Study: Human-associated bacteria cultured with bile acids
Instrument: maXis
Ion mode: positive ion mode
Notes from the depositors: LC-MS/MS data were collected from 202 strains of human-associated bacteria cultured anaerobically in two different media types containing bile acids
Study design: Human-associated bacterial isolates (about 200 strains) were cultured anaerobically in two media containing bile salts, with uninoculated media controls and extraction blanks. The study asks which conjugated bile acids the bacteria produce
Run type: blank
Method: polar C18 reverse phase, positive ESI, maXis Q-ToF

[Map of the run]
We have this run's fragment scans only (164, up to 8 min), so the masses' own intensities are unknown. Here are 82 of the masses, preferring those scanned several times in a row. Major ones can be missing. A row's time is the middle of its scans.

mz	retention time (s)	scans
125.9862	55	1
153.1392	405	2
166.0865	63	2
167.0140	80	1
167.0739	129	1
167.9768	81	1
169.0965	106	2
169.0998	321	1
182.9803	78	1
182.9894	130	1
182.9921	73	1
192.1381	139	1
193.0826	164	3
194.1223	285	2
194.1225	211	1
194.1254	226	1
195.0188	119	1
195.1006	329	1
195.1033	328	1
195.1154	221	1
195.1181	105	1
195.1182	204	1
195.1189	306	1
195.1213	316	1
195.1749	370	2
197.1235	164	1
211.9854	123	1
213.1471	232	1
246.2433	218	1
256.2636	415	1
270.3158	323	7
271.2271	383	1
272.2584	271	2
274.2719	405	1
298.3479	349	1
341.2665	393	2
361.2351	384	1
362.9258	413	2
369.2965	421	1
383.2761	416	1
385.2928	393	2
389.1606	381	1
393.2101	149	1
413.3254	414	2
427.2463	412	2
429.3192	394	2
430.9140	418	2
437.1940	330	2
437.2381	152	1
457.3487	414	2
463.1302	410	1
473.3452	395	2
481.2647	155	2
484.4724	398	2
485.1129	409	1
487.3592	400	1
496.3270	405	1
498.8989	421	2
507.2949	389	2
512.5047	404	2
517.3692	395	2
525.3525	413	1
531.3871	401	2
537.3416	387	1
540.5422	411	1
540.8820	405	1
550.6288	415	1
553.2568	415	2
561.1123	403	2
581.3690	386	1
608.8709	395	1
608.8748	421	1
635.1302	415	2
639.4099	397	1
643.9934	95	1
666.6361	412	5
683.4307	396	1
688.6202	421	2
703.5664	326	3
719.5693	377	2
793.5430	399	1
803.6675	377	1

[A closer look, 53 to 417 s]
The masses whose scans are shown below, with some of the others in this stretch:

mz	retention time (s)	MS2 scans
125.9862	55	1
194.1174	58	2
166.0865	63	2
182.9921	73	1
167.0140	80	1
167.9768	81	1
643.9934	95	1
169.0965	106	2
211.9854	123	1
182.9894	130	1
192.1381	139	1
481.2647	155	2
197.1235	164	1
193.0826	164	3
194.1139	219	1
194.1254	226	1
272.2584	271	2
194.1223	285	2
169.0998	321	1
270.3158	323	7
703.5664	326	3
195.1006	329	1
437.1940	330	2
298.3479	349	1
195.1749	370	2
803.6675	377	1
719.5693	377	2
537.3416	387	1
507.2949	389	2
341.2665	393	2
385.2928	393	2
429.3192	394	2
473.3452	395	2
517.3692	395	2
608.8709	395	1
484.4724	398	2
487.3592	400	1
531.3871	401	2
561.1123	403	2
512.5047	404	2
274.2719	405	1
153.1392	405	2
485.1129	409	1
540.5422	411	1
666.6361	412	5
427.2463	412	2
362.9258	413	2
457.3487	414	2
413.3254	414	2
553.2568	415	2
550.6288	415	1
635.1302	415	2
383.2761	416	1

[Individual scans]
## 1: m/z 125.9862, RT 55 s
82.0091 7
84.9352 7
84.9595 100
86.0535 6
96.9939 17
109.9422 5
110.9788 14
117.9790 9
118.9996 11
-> Reads as inorganic or metal-containing ion.

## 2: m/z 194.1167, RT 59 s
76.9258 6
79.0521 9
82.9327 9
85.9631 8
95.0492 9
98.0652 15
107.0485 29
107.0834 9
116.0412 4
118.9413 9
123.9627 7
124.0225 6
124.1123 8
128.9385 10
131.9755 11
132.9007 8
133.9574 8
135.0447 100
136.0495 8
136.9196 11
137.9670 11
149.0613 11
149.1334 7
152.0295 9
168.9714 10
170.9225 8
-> Ion formula probably C11H16NO2+.
Fragment ions: 135.0447 C8H7O2+ (C3H9N lost); 124.1123 C8H14N+ (C3H2O2 lost); 107.0485 C7H7O+ (C4H9NO lost); 95.0492 C6H7O+ (C5H9NO lost)

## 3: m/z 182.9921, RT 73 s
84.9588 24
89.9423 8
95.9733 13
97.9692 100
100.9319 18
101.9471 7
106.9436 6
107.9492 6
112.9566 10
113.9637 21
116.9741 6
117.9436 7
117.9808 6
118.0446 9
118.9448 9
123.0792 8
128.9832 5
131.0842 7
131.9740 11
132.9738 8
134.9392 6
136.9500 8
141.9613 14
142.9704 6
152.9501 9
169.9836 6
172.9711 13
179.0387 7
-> Reads as inorganic or metal-containing ion.

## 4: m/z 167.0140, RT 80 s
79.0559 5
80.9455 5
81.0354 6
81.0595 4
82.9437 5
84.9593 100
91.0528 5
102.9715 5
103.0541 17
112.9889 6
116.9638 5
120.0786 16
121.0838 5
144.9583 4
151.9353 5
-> Reads as inorganic or metal-containing ion. This scan alone may not settle the call.

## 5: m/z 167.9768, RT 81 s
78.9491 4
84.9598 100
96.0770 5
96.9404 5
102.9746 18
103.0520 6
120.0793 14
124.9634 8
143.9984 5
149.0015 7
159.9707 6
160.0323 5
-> Reads as inorganic or metal-containing ion. This scan alone may not settle the call.

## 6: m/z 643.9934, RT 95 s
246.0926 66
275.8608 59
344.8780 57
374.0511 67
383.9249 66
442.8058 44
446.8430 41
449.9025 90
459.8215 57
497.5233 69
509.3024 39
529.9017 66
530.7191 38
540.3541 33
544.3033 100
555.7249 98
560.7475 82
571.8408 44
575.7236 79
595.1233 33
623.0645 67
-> Reads as inorganic or metal-containing ion.

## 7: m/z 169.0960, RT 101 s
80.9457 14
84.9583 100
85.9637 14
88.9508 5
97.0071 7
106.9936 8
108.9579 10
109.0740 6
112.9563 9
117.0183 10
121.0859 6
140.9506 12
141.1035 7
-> Ion formula probably C8H13N2O2+. Possibly formed in the source. Much of the strong signal is not assigned to this ion.

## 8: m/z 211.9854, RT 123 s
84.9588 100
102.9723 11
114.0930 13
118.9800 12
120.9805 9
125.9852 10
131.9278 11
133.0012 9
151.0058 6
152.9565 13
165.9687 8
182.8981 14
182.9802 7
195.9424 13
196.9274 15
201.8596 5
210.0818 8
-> Reads as inorganic or metal-containing ion.

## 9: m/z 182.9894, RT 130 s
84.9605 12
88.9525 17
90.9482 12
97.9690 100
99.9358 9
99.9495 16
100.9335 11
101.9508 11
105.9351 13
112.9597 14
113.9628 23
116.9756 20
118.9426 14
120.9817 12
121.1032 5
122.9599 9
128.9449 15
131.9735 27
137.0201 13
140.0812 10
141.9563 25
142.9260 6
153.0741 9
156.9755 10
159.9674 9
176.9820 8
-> Reads as inorganic or metal-containing ion.

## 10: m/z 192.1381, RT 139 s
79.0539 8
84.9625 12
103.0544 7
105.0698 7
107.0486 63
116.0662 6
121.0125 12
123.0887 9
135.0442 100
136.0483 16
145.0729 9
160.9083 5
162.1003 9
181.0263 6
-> Ion formula C12H18NO+; adduct and structure open. Much of the strong signal is not assigned to this ion.

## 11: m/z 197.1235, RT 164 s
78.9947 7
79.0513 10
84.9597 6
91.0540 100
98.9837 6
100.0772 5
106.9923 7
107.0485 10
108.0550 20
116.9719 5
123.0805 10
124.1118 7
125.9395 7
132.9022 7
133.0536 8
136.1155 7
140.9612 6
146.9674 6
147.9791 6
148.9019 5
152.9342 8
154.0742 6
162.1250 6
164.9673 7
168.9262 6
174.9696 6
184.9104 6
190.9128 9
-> Small ions: 124.1118 C8H14N+. No formula scored well. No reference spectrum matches.

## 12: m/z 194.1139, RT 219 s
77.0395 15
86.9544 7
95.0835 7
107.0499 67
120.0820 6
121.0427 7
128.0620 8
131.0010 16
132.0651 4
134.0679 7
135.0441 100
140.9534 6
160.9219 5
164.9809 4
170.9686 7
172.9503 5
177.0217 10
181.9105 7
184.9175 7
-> No formula scored well. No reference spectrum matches.

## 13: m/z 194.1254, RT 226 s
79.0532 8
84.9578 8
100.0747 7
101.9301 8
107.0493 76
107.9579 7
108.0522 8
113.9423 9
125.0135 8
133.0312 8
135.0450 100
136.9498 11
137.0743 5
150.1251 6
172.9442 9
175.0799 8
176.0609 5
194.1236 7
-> Ion formula probably C12H17O2+. What was isolated is the M+1 isotope of that ion.

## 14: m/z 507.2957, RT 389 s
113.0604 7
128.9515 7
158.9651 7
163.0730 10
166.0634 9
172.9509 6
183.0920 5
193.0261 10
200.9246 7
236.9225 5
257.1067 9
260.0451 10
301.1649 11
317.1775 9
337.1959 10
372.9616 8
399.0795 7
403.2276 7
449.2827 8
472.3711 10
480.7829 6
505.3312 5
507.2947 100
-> Ion formula probably C26H44NaO8+. This scan alone may not settle the call.

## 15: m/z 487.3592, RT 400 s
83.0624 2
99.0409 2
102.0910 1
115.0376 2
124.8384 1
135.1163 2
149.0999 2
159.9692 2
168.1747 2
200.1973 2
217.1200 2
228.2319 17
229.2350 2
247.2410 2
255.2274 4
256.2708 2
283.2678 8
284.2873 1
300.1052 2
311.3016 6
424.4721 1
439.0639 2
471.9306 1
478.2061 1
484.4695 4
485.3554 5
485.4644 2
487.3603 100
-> Small ions: 168.1747 C11H22N+, 135.1163 C10H15+. No formula scored well. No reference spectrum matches.

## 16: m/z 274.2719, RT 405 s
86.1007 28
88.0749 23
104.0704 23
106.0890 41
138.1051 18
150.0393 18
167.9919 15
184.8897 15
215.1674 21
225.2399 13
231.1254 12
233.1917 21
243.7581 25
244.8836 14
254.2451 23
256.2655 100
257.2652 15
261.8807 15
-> Small ions: 104.0704 C4H10NO2+, 88.0749 C4H10NO+. No formula scored well. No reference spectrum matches.

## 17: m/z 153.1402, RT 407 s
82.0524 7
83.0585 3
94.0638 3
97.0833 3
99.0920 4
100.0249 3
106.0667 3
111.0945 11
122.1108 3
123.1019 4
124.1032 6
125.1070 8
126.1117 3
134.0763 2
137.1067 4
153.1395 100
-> Small ions: 125.1070 C7H13N2+, 99.0920 C5H11N2+. No formula scored well. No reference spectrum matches.

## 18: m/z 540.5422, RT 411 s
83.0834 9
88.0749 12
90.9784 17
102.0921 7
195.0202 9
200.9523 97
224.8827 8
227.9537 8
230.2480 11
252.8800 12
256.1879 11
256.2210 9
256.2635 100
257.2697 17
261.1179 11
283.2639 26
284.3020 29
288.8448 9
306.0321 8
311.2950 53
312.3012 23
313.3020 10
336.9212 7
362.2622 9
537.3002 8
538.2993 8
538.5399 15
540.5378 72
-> Small ions: 102.0921 C5H12NO+, 88.0749 C4H10NO+. No formula scored well. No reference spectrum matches.

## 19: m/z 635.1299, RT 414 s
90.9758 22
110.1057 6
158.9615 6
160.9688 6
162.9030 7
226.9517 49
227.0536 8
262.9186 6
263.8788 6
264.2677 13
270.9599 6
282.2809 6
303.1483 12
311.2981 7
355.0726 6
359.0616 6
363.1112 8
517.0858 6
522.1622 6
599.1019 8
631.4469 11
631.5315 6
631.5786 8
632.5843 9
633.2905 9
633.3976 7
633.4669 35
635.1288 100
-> Reads as inorganic or metal-containing ion. This scan alone may not settle the call.

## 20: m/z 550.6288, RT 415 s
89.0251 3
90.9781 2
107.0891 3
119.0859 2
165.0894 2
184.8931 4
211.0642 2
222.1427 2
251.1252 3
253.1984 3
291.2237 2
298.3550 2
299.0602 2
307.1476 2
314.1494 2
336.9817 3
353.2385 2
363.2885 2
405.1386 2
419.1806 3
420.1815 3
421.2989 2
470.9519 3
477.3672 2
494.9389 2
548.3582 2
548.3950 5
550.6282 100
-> Ion formula probably C38H80N+.

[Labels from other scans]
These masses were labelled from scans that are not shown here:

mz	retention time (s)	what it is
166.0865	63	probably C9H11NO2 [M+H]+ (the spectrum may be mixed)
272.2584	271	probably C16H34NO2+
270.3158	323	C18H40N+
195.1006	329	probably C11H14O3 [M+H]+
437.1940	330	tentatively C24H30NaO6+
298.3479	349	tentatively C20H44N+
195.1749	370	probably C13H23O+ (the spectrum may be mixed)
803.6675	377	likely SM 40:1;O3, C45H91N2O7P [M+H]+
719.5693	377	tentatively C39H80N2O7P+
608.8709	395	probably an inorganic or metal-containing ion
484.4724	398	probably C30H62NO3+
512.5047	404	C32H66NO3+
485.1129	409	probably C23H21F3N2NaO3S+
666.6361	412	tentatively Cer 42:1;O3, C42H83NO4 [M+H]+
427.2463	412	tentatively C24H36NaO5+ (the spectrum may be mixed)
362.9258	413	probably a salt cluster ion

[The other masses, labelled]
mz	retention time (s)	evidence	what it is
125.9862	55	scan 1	probably an inorganic or metal-containing ion
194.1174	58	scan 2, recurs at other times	tentatively C11H16NO2+ (perhaps background, or a peak's tail)
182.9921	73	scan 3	probably an inorganic or metal-containing ion
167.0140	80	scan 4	probably an inorganic or metal-containing ion
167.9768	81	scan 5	probably an inorganic or metal-containing ion
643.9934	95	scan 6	probably an inorganic or metal-containing ion
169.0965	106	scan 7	tentatively C8H13N2O2+ (the spectrum may be mixed)
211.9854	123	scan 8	probably an inorganic or metal-containing ion
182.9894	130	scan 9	probably an inorganic or metal-containing ion
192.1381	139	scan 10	probably C12H18NO+ (the spectrum may be mixed)
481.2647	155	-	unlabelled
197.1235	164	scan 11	unlabelled
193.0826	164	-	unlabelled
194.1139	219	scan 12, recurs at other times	unlabelled (perhaps background, or a peak's tail)
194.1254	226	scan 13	perhaps an isotope peak of C12H17O2+
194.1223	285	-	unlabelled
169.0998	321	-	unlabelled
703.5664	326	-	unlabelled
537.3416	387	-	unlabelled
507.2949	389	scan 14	tentatively C26H44NaO8+
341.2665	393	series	probably an ethoxylated polymer, in a series with steps of C2H4O
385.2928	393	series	probably an ethoxylated polymer, in a series with steps of C2H4O
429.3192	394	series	probably an ethoxylated polymer, in a series with steps of C2H4O
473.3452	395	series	probably an ethoxylated polymer, in a series with steps of C2H4O
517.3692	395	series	probably an ethoxylated polymer, in a series with steps of C2H4O
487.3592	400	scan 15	unlabelled
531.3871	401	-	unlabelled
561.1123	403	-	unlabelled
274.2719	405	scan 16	unlabelled
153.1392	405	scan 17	unlabelled
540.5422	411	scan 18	unlabelled
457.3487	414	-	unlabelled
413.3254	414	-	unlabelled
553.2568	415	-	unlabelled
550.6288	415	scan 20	tentatively C38H80N+
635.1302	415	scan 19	probably an inorganic or metal-containing ion
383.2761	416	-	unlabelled